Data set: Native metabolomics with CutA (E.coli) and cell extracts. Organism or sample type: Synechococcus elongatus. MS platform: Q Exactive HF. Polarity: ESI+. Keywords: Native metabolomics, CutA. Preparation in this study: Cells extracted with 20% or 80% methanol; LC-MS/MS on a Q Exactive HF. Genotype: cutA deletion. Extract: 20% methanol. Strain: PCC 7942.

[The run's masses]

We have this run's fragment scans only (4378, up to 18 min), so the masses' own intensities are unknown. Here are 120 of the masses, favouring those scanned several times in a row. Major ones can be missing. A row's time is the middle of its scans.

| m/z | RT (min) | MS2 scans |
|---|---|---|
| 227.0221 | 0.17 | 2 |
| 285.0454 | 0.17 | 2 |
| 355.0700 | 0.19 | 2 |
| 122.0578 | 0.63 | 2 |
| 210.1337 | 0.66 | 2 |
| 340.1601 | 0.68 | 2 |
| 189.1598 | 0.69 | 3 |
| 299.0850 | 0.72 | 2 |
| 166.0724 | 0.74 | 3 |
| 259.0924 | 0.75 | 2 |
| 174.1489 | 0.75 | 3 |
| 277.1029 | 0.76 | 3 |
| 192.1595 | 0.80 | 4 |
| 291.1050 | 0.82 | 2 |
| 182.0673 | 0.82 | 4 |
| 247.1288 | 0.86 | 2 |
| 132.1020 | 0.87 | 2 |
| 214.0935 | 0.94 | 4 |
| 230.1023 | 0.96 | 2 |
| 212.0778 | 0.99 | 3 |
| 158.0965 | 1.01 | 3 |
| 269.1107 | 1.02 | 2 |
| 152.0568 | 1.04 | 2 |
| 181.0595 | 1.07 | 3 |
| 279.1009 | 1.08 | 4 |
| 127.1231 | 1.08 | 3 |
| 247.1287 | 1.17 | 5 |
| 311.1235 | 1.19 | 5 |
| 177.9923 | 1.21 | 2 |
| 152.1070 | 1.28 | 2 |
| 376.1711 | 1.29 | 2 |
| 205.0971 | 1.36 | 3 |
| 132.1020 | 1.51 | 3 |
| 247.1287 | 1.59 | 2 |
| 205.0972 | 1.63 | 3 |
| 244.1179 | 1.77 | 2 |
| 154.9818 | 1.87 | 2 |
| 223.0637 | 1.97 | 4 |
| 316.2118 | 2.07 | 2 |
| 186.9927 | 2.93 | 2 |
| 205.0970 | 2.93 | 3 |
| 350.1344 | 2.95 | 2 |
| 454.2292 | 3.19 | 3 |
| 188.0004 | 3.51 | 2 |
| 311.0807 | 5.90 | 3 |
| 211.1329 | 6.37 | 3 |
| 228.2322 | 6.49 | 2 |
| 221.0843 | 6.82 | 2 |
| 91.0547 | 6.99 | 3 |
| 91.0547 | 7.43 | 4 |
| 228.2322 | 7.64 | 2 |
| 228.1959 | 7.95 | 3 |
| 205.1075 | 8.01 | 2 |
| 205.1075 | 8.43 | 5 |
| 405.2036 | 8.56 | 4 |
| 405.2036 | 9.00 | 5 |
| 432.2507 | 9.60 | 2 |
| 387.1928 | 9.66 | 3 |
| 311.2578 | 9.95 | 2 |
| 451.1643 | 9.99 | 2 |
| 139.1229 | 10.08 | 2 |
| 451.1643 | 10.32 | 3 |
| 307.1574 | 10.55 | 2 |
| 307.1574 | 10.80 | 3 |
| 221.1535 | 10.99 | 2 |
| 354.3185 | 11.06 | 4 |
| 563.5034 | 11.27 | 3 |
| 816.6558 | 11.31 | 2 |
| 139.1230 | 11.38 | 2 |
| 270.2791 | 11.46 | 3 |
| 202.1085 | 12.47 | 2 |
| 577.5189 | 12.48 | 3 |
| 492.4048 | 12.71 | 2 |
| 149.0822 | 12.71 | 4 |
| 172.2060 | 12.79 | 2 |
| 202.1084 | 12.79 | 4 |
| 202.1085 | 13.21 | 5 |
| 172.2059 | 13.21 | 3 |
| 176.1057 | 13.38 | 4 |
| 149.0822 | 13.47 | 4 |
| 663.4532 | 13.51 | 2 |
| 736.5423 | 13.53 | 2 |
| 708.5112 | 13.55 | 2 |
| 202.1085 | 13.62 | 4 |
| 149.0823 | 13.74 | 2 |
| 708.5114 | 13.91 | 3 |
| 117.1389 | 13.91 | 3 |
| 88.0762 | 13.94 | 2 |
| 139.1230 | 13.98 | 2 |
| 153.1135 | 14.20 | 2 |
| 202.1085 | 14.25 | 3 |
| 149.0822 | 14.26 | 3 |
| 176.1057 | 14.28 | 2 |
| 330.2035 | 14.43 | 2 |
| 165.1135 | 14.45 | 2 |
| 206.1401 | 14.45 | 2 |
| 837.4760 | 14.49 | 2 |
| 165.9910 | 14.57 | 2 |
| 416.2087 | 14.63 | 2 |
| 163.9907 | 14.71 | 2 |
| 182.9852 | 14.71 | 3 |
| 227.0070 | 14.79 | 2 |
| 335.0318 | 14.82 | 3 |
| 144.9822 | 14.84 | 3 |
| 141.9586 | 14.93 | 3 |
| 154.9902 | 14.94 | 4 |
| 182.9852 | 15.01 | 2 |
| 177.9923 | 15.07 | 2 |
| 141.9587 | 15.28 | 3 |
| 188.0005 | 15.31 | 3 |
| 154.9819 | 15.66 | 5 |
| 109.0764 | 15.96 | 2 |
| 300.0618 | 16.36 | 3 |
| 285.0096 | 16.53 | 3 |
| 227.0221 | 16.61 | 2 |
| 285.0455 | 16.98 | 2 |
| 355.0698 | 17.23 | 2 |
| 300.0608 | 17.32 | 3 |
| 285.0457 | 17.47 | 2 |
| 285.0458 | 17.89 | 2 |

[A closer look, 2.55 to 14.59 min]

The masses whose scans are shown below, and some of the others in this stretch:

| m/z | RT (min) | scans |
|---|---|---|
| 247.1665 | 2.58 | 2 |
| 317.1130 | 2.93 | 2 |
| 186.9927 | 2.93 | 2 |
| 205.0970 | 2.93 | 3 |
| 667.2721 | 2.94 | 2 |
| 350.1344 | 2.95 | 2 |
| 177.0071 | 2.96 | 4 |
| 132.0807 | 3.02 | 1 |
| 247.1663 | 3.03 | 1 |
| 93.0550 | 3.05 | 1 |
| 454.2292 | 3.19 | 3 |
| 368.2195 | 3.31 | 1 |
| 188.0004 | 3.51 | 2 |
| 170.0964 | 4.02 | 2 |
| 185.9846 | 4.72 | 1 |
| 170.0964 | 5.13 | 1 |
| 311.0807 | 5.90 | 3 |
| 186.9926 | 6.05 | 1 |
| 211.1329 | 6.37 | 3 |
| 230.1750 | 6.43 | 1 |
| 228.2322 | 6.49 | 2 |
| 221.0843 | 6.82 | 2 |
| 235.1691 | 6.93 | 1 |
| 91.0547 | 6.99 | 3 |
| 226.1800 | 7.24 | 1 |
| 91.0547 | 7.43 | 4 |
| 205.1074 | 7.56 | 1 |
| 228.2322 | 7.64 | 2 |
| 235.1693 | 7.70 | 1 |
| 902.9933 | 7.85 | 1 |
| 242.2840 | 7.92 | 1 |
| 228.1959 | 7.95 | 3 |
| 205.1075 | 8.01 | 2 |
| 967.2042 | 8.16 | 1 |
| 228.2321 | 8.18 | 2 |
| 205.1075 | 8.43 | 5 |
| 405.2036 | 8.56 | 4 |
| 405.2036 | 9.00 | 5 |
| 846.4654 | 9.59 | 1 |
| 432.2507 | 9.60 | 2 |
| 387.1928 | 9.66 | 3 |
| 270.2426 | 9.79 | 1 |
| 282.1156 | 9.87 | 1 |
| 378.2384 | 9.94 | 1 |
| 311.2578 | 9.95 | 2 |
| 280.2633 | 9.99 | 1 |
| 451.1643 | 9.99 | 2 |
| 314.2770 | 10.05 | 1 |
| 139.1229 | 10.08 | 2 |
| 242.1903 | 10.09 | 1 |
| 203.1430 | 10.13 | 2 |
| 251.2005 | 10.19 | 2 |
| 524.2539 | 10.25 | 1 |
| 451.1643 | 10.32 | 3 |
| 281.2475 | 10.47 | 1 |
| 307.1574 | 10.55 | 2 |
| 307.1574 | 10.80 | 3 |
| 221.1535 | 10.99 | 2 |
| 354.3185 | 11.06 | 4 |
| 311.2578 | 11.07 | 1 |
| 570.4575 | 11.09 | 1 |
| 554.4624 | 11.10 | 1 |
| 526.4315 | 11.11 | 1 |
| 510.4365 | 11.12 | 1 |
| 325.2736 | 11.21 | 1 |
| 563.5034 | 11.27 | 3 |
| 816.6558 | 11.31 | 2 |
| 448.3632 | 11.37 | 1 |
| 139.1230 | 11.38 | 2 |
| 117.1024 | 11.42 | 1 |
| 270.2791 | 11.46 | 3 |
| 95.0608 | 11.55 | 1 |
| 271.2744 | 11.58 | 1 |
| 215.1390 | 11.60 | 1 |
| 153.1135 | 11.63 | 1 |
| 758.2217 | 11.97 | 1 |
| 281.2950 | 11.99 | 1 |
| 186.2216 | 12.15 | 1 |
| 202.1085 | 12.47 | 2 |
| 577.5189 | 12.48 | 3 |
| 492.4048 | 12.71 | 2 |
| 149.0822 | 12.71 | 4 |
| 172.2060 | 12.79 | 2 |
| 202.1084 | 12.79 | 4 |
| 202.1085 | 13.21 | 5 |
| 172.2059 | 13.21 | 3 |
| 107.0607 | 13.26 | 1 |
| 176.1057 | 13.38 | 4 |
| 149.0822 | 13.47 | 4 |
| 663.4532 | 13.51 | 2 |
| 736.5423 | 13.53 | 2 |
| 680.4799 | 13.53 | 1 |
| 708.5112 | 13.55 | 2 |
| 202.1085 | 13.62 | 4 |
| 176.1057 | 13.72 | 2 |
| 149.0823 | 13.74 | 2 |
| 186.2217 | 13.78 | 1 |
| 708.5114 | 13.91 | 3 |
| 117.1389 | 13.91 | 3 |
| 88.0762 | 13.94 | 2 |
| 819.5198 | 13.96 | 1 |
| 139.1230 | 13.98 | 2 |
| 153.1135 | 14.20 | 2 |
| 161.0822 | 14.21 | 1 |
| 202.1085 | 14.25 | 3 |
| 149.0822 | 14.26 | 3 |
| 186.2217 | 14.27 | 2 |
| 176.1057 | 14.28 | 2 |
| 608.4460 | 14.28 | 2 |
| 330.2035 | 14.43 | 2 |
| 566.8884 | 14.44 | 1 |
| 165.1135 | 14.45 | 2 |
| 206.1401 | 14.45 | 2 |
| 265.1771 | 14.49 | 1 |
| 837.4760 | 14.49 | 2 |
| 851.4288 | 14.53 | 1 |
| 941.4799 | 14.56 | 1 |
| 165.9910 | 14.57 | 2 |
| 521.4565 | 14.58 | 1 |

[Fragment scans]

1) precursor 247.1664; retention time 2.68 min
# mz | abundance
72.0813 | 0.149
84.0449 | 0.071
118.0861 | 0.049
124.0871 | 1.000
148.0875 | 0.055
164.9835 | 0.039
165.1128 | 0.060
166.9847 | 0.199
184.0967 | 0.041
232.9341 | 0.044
Ion formula probably C12H19N6+. This spectrum alone may not be enough to confirm it. Confidence 0.77.
Annotated peaks:
  72.0813 C4H10N+
  124.0871 C6H10N3+
  148.0875 C8H10N3+ (C4H9N3 lost)
  165.1128 C8H13N4+ (C4H6N2 lost)

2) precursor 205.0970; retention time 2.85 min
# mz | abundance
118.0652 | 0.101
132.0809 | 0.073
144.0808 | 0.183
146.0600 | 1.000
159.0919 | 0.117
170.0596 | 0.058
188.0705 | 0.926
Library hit: Tryptophan; C11H12N2O2; [M+H]+; NC(Cc1c[nH]c2ccccc12)C(=O)O. The spectrum does not separate it from O=C(O)CNCc1c[nH]c2ccccc12.
Annotated peaks:
  118.0652 C8H8N+ (C3H5NO2 lost)
  132.0809 C9H10N+ (C2H3NO2 lost)
  144.0808 C10H10N+ (CH3NO2 lost)
  146.0600 C9H8NO+ (C2H5NO lost)
  159.0919 C10H11N2+ (CH2O2 lost)
  170.0596 C11H8NO+ (H2O + NH3 lost)
  188.0705 C11H10NO2+ (NH3 lost)

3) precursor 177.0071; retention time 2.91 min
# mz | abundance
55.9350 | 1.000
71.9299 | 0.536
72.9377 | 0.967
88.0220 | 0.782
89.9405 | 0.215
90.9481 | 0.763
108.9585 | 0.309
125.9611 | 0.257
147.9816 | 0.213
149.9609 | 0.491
Reads as inorganic or metal-containing ion. Confidence 0.80.

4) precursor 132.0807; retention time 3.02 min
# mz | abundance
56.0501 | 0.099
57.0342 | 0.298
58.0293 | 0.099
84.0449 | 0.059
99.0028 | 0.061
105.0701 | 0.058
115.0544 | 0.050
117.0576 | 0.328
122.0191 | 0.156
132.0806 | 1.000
Ion formula C9H10N+; adduct and structure open.

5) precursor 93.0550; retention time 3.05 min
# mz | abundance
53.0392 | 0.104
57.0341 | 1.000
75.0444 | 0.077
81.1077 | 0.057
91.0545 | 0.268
Tentatively Glycerol, OCC(O)CO or a related isomer (C3H8O3, [M+H]+). Confidence 0.51. Likely class: Organooxygen compounds.
Chance of each structure for C3H8O3 [M+H]+:
  Glycerol, OCC(O)CO: 0.49
  other: 0.51
Annotated peaks:
  57.0341 C3H5O+ (2 H2O lost)
  75.0444 C3H7O2+ (H2O lost)

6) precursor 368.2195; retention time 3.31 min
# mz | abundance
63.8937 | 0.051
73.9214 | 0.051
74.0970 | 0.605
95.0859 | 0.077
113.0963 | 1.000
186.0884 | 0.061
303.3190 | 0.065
Small ions: 113.0963 C7H13O+, 95.0859 C7H11+. No confident formula. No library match.

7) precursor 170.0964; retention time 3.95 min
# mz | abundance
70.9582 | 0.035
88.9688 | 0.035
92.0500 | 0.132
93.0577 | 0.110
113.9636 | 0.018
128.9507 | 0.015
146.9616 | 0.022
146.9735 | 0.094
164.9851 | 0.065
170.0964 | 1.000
Ion formula C12H12N+; adduct and structure open.

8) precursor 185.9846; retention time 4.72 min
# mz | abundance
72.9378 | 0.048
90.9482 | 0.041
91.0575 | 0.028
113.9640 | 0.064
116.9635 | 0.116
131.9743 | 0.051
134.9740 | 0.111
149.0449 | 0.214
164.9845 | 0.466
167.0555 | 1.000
Reads as inorganic or metal-containing ion. Confidence 0.80.

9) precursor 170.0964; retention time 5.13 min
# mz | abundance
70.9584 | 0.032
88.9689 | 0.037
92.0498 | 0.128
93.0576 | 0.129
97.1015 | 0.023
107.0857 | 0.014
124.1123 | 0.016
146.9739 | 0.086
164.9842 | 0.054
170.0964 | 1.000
Ion formula C12H12N+; adduct and structure open.

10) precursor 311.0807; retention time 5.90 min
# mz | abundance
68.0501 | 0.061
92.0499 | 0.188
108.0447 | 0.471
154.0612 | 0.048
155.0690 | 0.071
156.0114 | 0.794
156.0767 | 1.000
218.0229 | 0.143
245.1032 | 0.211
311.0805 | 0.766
Level 2: Sulfadimethoxine | C12H14N4O4S | [M+H]+ | COc1cc(NS(=O)(=O)c2ccc(N)cc2)nc(OC)n1 Alternative with the same formula: Sulfadoxine (COc1ncnc(NS(=O)(=O)c2ccc(N)cc2)c1OC).
Annotated peaks:
  68.0501 C4H6N+
  92.0499 C6H6N+
  108.0447 C6H6NO+
  154.0612 C6H8N3O2+
  156.0114 C6H6NO2S+
  156.0767 C6H10N3O2+
  218.0229 C6H8N3O4S+ (C6H7N lost)
  245.1032 C12H13N4O2+ (H2O2S lost)
  311.0805 C12H15N4O4S+ precursor

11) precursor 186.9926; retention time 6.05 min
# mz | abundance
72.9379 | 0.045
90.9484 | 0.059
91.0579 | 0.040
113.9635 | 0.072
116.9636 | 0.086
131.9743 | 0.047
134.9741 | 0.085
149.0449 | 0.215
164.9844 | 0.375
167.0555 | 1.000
Reads as inorganic or metal-containing ion. Confidence 0.80.

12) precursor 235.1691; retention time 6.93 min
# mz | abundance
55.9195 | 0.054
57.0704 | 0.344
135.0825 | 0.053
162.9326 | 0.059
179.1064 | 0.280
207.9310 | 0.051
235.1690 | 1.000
Ion C15H23O2+, likely [M+H]+ of C15H22O2; structure open. Confidence 0.96.
Chance of each structure for C15H22O2 [M+H]+:
  3,5-Ditert-butyl-4-hydroxybenzaldehyde, CC(C)(C)c1cc(C=O)cc(C(C)(C)C)c1O: 0.30
  other: 0.70
Annotated peaks:
  57.0704 C4H9+
  179.1064 C11H15O2+ (C4H8 lost)
  235.1690 C15H23O2+ precursor

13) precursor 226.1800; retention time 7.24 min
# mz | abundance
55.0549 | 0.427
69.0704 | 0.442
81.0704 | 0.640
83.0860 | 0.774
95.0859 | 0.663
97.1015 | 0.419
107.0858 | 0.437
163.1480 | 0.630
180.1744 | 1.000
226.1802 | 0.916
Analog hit: FA 13:1;O2 | [M+H-H2O]+ | delta -0.9840 | +HN -O. Ion formula C13H24NO2+. Likely change: O replaced by NH (such as acid to amide). Treat the relationship as a lead only.
Annotated peaks:
  55.0549 C4H7+
  69.0704 C5H9+
  81.0704 C6H9+
  83.0860 C6H11+
  95.0859 C7H11+
  97.1015 C7H13+
  107.0858 C8H11+
  163.1480 C12H19+ (CH5NO2 lost)
  180.1744 C12H22N+ (CH2O2 lost)
  226.1802 C13H24NO2+ precursor

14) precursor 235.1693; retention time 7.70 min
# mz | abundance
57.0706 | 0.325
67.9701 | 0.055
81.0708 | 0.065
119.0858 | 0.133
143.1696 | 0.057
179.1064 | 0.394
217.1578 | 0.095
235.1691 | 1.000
Tentatively 3,5-Ditert-butyl-4-hydroxybenzaldehyde, CC(C)(C)c1cc(C=O)cc(C(C)(C)C)c1O or a related isomer (C15H22O2, [M+H]+). Confidence 0.56.
Chance of each structure for C15H22O2 [M+H]+:
  3,5-Ditert-butyl-4-hydroxybenzaldehyde, CC(C)(C)c1cc(C=O)cc(C(C)(C)C)c1O: 0.42
  3,5-Di-tert-butylsalicylaldehyde, CC(C)(C)c1cc(C=O)c(O)c(C(C)(C)C)c1: 0.06
  other: 0.52
Annotated peaks:
  57.0706 C4H9+
  81.0708 C6H9+
  119.0858 C9H11+
  179.1064 C11H15O2+ (C4H8 lost)
  235.1691 C15H23O2+ precursor

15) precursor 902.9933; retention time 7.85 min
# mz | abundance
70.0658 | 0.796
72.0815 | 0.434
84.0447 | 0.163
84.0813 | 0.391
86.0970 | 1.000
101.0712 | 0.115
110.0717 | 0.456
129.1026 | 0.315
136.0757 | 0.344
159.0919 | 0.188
Small ions: 159.0919 C10H11N2+, 136.0757 C8H10NO+, 129.1026 C6H13N2O+, 110.0717 C5H8N3+, 101.0712 C4H9N2O+, 86.0970 C5H12N+, 84.0813 C5H10N+, 84.0447 C4H6NO+. Commonly read as 159.0919 (tryptophan immonium), 136.0757 (tyrosine immonium), 110.0717 (histidine immonium), though other structures fit. No confident formula. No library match.

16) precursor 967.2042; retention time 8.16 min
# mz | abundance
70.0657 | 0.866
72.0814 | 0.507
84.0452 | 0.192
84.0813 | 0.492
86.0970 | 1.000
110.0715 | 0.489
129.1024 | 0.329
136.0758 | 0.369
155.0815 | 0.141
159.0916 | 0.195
Small ions: 159.0916 C10H11N2+, 155.0815 C7H11N2O2+, 136.0758 C8H10NO+, 129.1024 C6H13N2O+, 110.0715 C5H8N3+, 86.0970 C5H12N+, 84.0813 C5H10N+. Commonly read as 159.0916 (tryptophan immonium), 136.0758 (tyrosine immonium), 110.0715 (histidine immonium), though other structures fit. No confident formula. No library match.

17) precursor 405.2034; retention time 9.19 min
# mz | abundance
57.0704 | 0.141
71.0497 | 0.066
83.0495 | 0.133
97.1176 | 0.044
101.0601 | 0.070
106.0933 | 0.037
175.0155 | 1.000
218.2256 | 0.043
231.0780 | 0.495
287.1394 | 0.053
Small ions: 101.0601 C5H9O2+, 83.0495 C5H7O+, 71.0497 C4H7O+. Candidate ion formulas, none certain: C19H34O7P+, score 0.47; C24H30NaO4+, score 0.17. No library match.

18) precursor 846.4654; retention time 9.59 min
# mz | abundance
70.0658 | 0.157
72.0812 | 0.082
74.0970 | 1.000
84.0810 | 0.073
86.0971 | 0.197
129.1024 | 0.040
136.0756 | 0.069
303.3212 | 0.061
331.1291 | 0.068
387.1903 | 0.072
Small ions: 136.0756 C8H10NO+, 84.0810 C5H10N+, 72.0812 C4H10N+. No confident formula. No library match.

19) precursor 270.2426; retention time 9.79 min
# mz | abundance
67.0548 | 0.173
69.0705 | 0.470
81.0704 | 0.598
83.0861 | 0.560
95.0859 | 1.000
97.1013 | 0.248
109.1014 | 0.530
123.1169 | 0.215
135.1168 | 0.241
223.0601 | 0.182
Ion C16H32NO2+, likely [M+NH4]+ of C16H28O2; structure open. Confidence 0.76.
Annotated peaks:
  67.0548 C5H7+
  69.0705 C5H9+
  81.0704 C6H9+
  83.0861 C6H11+
  95.0859 C7H11+
  97.1013 C7H13+
  109.1014 C8H13+
  123.1169 C9H15+
  135.1168 C10H15+

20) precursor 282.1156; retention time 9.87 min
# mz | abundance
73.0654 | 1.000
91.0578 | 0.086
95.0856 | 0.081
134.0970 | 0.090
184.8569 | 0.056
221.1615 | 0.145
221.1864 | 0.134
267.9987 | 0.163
Small ions: 134.0970 C9H12N+, 95.0856 C7H11+. No confident formula. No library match.

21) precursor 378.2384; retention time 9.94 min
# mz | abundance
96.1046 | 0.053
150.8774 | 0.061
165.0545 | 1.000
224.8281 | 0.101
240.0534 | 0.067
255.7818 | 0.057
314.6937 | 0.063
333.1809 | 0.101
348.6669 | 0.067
Ion formula probably C20H32N3O4+. Confidence 0.65.
Annotated peaks:
  165.0545 C9H9O3+
  333.1809 C18H25N2O4+ (C2H7N lost)

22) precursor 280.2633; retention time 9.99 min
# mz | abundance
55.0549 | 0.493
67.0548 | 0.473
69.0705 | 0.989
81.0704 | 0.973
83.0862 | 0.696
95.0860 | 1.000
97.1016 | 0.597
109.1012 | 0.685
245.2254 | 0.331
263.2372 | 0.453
Tentatively the lipid FA 18:2 amide (C18H33NO, [M+H]+). Confidence 0.66.
Annotated peaks:
  55.0549 C4H7+
  67.0548 C5H7+
  69.0705 C5H9+
  81.0704 C6H9+
  83.0862 C6H11+
  95.0860 C7H11+
  97.1016 C7H13+
  109.1012 C8H13+
  263.2372 C18H31O+ (NH3 lost)

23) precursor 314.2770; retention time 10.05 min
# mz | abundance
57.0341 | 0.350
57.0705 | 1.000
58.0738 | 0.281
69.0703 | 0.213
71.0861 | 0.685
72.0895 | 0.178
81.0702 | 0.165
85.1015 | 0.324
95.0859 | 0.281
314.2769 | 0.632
Tentatively the lipid MG 16:0 (C19H38O4, [M+H-H2O]+). What was isolated is the M+1 isotope of that ion. Confidence 0.63.

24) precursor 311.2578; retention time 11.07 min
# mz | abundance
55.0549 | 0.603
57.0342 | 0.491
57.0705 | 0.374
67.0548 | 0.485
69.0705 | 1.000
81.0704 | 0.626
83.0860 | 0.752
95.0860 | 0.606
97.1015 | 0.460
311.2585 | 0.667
Ion formula C19H35O3+; adduct and structure open. Confidence 1.00. Likely class: Glycerolipids.
Annotated peaks:
  55.0549 C4H7+
  57.0342 C3H5O+
  57.0705 C4H9+
  67.0548 C5H7+
  69.0705 C5H9+
  81.0704 C6H9+
  83.0860 C6H11+
  95.0860 C7H11+
  97.1015 C7H13+
  311.2585 C19H35O3+ precursor

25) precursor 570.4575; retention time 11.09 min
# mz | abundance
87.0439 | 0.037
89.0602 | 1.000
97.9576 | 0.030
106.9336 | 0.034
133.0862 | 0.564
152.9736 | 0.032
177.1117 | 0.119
Ion C29H64NO9+, likely [M+NH4]+ of C29H60O9; structure open. Confidence 0.95. Likely class: Organooxygen compounds.
Chance of each structure for C29H60O9 [M+NH4]+:
  CCCCCCCCCCCC(C)OCCOCCOCCOCCOCCOCCOCCOCCO: 0.26
  CCCCCCCCCCCCCOCCOCCOCCOCCOCCOCCOCCOCCO: 0.14
  CCCCCCCCCCC(CC)OCCOCCOCCOCCOCCOCCOCCOCCO (in silico): 0.04
  CCCCCCC(CCCCCC)OCCOCCOCCOCCOCCOCCOCCOCCO (in silico): 0.03
  other: 0.53
Annotated peaks:
  89.0602 C4H9O2+
  133.0862 C6H13O3+
  177.1117 C8H17O4+

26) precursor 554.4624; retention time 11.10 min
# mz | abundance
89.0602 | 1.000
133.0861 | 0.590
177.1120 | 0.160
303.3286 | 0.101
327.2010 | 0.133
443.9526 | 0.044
Ion C29H64NO8+, likely [M+NH4]+ of C29H60O8; structure open. Confidence 0.98.
Chance of each structure for C29H60O8 [M+NH4]+:
  CCCCCCCCCCCCCCCOCCOCCOCCOCCOCCOCCOCCO: 0.24
  CCCCCCCCCCCCCC(C)OCCOCCOCCOCCOCCOCCOCCO (in silico): 0.06
  other: 0.70
Annotated peaks:
  327.2010 C14H31O8+

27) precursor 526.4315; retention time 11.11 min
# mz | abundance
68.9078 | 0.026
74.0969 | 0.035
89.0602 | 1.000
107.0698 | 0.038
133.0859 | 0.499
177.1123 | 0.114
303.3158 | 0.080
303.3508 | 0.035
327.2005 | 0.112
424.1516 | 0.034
Ion C27H60NO8+, likely [M+NH4]+ of C27H56O8; structure open. Confidence 0.97. Likely class: Organooxygen compounds.
Chance of each structure for C27H56O8 [M+NH4]+:
  CCCCCCCCCCCCCOCCOCCOCCOCCOCCOCCOCCO: 0.19
  CCCCCCCCCCCC(C)OCCOCCOCCOCCOCCOCCOCCO (in silico): 0.10
  other: 0.71

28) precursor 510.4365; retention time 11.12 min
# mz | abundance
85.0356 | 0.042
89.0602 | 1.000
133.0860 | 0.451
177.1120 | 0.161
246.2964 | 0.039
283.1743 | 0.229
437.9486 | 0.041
Ion C27H60NO7+, likely [M+NH4]+ of C27H56O7; structure open. Confidence 0.95.
Chance of each structure for C27H56O7 [M+NH4]+:
  CCCCCCCCCCCCCCCOCCOCCOCCOCCOCCOCCO: 0.36
  CCCCCCCCCCCCCC(C)OCCOCCOCCOCCOCCOCCO (in silico): 0.07
  other: 0.57

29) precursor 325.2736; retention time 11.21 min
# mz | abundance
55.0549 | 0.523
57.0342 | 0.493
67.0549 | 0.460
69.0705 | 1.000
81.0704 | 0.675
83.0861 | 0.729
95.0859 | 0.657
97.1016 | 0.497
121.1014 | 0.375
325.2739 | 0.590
Ion C20H37O3+, likely [M+H-H2O]+ of C20H38O4; structure open. Confidence 0.91. Likely class: Glycerolipids.
Annotated peaks:
  55.0549 C4H7+
  57.0342 C3H5O+
  67.0549 C5H7+
  69.0705 C5H9+
  81.0704 C6H9+
  83.0861 C6H11+
  95.0859 C7H11+
  97.1016 C7H13+
  121.1014 C9H13+
  325.2739 C20H37O3+ precursor

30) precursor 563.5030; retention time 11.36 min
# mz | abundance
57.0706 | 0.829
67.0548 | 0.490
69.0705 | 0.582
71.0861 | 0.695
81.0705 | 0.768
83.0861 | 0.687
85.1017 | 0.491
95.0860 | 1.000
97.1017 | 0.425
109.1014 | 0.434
Ion C36H67O4+, likely [M+H-H2O]+ of C36H68O5; structure open. Confidence 0.96. Likely class: Glycerolipids.
Annotated peaks:
  57.0706 C4H9+
  67.0548 C5H7+
  69.0705 C5H9+
  71.0861 C5H11+
  81.0705 C6H9+
  83.0861 C6H11+
  85.1017 C6H13+
  95.0860 C7H11+
  97.1017 C7H13+
  109.1014 C8H13+

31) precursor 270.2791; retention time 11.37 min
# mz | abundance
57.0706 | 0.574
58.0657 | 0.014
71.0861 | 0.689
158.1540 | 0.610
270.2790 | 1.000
Ion C17H36NO+, likely [M+H]+ of C17H35NO; structure open. Confidence 0.97.
Chance of each structure for C17H35NO [M+H]+:
  N,N-bis(2-ethylhexyl)formamide, CCCCC(CC)CN(C=O)CC(CC)CCCC: 0.22
  N,N-dioctylformamide, CCCCCCCCN(C=O)CCCCCCCC: 0.06
  N-octylnonanamide, CCCCCCCCNC(=O)CCCCCCCC: 0.04
  other: 0.68
Annotated peaks:
  57.0706 C4H9+
  71.0861 C5H11+
  158.1540 C9H20NO+
  270.2790 C17H36NO+ precursor

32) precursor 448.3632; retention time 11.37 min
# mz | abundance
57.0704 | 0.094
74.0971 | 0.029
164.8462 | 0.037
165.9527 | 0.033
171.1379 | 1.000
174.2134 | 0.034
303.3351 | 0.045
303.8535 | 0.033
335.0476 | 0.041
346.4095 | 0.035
Ion formula C24H50NO6+; adduct and structure open. Confidence 0.98.
Annotated peaks:
  57.0704 C4H9+
  171.1379 C10H19O2+

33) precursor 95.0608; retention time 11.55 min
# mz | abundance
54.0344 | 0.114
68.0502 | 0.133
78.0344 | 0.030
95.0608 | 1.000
Ion formula C5H7N2+; adduct and structure open. Confidence 1.00.
Annotated peaks:
  54.0344 C3H4N+ (C2H3N lost)
  68.0502 C4H6N+ (HCN lost)
  78.0344 C5H4N+ (NH3 lost)
  95.0608 C5H7N2+ precursor

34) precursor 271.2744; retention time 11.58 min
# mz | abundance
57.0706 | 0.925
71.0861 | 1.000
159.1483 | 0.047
Ion C16H35N2O+, likely [M+H]+ of C16H34N2O; structure open. Confidence 0.94. Likely class: Organonitrogen compounds.
Chance of each structure for C16H34N2O [M+H]+:
  N,N-dioctylnitrous amide, CCCCCCCCN(CCCCCCCC)N=O: 0.39
  N,N-bis(2-ethylhexyl)nitrous amide, CCCCC(CC)CN(CC(CC)CCCC)N=O: 0.11
  other: 0.50
Annotated peaks:
  57.0706 C4H9+
  71.0861 C5H11+

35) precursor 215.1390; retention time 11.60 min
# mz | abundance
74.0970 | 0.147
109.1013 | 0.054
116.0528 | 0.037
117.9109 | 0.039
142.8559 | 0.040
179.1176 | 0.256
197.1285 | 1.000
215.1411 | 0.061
[M+H]+ of C10H18N2O3, probably Dethiobiotin, CC1NC(=O)NC1CCCCCC(=O)O. Confidence 0.79. Likely class: Fatty Acyls.
Chance of each structure for C10H18N2O3 [M+H]+:
  Dethiobiotin, CC1NC(=O)NC1CCCCCC(=O)O: 0.79
  other: 0.21
Annotated peaks:
  74.0970 C4H12N+
  109.1013 C8H13+
  179.1176 C10H15N2O+ (2 H2O lost)
  197.1285 C10H17N2O2+ (H2O lost)
  215.1411 C10H19N2O3+ precursor

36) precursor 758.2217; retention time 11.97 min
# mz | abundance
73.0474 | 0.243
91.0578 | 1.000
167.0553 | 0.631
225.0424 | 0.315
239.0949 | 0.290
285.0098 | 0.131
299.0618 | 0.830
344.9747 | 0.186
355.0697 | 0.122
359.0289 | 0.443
Reads as siloxane background ion. Confidence 0.95.

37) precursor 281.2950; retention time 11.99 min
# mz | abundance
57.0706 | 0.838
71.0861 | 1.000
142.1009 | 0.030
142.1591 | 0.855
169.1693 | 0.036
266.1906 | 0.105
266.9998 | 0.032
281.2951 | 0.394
Ion C18H37N2+, likely [M+H]+ of C18H36N2; structure open. Confidence 0.98. Likely class: Organonitrogen compounds.
Annotated peaks:
  57.0706 C4H9+
  71.0861 C5H11+
  142.1591 C9H20N+
  281.2951 C18H37N2+ precursor

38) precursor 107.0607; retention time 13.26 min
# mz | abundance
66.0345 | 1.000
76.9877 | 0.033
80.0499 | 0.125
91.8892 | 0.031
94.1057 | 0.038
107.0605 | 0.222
Ion formula probably C6H7N2+. A better scan would help confirm this. Confidence 0.69.
Annotated peaks:
  66.0345 C4H4N+ (C2H3N lost)
  80.0499 C5H6N+ (HCN lost)
  107.0605 C6H7N2+ precursor

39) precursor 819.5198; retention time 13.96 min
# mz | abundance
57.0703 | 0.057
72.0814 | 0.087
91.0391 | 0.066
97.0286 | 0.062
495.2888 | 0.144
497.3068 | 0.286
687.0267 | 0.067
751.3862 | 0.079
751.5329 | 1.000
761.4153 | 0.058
Small ions: 97.0286 C5H5O2+, 91.0391 C3H7O3+, 57.0703 C4H9+. No confident formula. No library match.

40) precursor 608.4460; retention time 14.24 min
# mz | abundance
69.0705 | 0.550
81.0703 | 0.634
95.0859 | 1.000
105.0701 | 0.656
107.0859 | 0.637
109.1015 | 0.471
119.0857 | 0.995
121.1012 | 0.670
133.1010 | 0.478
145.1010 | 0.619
Candidate ion formulas, none certain: C42H58NO2+, score 0.76. If C42H58NO2+: assigned ions: 145.1010 C11H13+, 133.1010 C10H13+, 121.1012 C9H13+, 119.0857 C9H11+, 109.1015 C8H13+, 107.0859 C8H11+, 105.0701 C8H9+, 95.0859 C7H11+, 81.0703 C6H9+, 69.0705 C5H9+. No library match.

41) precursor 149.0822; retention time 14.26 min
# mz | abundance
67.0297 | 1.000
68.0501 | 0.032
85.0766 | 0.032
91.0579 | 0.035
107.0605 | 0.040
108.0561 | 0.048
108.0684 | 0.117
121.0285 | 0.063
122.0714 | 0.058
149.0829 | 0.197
Ion C7H9N4+, likely [M+H]+ of C7H8N4; structure open. Confidence 0.88.
Chance of each structure for C7H8N4 [M+H]+:
  (2,6-dimethylpyrimidin-4-yl)cyanamide, Cc1cc(NC#N)nc(C)n1: 0.15
  5,7-dimethyl-[1,2,4]triazolo[1,5-a]pyrimidine, Cc1cc(C)n2ncnc2n1: 0.10
  5,7-dimethyl-[1,2,4]triazolo[4,3-c]pyrimidine, Cc1cc2nncn2c(C)n1: 0.05
  5,7-Dimethyl-[1,2,4]triazolo[4,3-a]pyrimidine, Cc1cc(C)n2cnnc2n1: 0.03
  other: 0.67
Annotated peaks:
  67.0297 C3H3N2+ (C4H6N2 lost)
  107.0605 C6H7N2+ (CH2N2 lost)
  108.0561 C5H6N3+ (C2H3N lost)
  108.0684 C6H8N2+•
  122.0714 C6H8N3+ (HCN lost)
  149.0829 C7H9N4+ precursor

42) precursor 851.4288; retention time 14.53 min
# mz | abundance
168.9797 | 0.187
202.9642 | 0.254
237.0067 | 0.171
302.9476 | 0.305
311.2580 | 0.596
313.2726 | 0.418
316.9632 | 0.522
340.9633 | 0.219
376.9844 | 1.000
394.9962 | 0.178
No confident formula. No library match.

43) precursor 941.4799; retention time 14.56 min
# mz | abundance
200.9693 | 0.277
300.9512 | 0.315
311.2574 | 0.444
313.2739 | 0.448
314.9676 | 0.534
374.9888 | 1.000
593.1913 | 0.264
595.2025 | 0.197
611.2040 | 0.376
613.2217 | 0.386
No confident formula. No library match.

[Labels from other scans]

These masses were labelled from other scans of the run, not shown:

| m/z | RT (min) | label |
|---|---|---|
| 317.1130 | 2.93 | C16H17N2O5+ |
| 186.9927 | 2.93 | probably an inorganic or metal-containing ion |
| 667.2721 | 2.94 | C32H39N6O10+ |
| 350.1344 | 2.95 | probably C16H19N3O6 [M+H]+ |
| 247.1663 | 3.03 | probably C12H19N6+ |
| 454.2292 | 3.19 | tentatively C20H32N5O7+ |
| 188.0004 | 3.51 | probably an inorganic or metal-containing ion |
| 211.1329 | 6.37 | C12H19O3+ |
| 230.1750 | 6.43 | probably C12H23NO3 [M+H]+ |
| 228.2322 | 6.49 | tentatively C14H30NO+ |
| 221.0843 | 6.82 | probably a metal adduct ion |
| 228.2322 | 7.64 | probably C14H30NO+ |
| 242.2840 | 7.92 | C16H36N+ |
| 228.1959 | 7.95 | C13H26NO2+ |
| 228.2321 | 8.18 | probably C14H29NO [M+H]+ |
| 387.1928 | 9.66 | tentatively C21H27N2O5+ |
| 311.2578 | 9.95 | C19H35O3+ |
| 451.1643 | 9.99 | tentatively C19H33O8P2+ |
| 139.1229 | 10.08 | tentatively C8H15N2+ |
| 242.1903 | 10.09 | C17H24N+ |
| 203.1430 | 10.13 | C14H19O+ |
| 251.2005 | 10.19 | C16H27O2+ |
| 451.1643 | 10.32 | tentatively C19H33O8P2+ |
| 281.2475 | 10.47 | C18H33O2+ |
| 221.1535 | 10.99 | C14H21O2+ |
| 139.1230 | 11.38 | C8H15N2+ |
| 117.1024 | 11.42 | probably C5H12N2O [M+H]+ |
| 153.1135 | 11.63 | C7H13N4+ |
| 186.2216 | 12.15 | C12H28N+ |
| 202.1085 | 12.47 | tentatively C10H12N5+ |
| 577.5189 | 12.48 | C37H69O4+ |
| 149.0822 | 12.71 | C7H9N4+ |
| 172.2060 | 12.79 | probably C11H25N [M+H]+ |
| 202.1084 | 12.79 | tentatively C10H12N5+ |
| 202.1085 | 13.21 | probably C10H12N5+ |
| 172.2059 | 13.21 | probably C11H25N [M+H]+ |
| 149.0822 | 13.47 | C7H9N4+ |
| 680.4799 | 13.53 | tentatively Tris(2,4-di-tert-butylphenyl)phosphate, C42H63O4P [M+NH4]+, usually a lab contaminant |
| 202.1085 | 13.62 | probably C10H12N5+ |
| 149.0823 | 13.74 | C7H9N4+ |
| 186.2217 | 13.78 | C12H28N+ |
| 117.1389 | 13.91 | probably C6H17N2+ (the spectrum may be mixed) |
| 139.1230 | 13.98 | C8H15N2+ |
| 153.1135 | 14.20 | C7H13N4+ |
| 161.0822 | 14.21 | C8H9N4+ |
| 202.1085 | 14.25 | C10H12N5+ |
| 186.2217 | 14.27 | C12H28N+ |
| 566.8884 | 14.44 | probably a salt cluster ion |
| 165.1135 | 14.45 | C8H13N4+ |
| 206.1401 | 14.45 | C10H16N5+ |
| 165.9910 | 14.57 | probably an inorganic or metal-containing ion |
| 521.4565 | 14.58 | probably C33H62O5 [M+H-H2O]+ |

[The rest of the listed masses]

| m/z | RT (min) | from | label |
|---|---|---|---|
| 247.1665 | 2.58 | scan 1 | tentatively C12H19N6+ |
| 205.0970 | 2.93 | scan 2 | putatively Tryptophan or an isomer, C11H12N2O2 [M+H]+ |
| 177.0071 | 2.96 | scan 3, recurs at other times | probably an inorganic or metal-containing ion (perhaps background, or a peak's tail) |
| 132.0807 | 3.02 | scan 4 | probably C9H10N+ |
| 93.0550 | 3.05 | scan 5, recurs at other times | tentatively Glycerol or an isomer, C3H8O3 [M+H]+ (perhaps background, or a peak's tail) |
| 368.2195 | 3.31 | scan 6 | unassigned |
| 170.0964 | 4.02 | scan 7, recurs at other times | probably C12H12N+ (perhaps background, or a peak's tail) |
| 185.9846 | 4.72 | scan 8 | probably an inorganic or metal-containing ion |
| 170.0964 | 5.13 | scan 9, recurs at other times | probably C12H12N+ (perhaps background, or a peak's tail) |
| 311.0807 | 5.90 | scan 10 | putatively Sulfadimethoxine or an isomer, C12H14N4O4S [M+H]+, often an added standard |
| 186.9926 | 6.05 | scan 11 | probably an inorganic or metal-containing ion |
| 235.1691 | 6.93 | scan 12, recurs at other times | probably C15H22O2 [M+H]+ (perhaps background, or a peak's tail) |
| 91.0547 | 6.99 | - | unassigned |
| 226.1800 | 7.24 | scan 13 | C13H24NO2+ |
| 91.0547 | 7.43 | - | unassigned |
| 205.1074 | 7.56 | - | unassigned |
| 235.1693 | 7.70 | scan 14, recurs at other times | tentatively 3,5-Ditert-butyl-4-hydroxybenzaldehyde or an isomer, C15H22O2 [M+H]+, usually a lab contaminant (perhaps background, or a peak's tail) |
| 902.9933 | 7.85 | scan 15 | unassigned |
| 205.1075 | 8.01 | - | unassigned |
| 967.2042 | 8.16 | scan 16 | unassigned |
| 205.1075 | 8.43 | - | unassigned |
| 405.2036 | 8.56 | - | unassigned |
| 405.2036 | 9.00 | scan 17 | unassigned |
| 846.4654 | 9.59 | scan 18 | unassigned |
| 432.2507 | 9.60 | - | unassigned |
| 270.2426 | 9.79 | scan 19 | probably C16H28O2 [M+NH4]+ |
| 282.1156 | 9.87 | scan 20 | unassigned |
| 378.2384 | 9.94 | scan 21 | tentatively C20H32N3O4+ |
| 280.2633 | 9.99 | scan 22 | tentatively FA 18:2 amide, C18H33NO [M+H]+ |
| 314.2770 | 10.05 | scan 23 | perhaps an isotope peak of C19H37O3+ |
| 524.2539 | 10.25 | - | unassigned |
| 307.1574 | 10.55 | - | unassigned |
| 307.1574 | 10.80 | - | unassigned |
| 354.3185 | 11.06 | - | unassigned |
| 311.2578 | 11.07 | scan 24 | C19H35O3+ |
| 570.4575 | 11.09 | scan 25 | probably C29H60O9 [M+NH4]+ |
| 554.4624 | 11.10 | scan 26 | probably C29H60O8 [M+NH4]+ |
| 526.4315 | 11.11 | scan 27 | probably C27H56O8 [M+NH4]+ |
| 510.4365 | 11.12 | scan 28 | probably C27H56O7 [M+NH4]+ |
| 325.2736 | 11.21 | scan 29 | probably C20H38O4 [M+H-H2O]+ |
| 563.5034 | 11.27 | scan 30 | probably C36H68O5 [M+H-H2O]+ |
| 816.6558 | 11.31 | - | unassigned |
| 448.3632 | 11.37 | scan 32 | C24H50NO6+ |
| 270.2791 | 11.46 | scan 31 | probably C17H35NO [M+H]+ |
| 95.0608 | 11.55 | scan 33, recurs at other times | C5H7N2+ (perhaps background, or a peak's tail) |
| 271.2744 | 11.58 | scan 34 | probably C16H34N2O [M+H]+ |
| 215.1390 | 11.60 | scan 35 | likely Dethiobiotin, C10H18N2O3 [M+H]+ |
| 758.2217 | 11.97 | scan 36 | probably a siloxane background ion |
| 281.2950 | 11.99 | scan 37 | probably C18H36N2 [M+H]+ |
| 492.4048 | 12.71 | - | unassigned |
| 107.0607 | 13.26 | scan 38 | tentatively C6H7N2+ |
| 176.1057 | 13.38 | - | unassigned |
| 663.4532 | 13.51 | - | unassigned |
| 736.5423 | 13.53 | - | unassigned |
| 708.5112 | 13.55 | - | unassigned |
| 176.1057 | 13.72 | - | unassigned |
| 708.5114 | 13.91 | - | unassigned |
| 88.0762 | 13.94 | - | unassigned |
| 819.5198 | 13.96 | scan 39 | unassigned |
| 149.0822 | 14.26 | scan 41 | probably C7H8N4 [M+H]+ |
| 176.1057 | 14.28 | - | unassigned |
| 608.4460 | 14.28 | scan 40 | unassigned |
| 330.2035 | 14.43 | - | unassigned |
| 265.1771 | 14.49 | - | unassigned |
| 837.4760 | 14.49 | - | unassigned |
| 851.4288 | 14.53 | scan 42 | unassigned |
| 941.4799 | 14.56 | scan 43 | unassigned |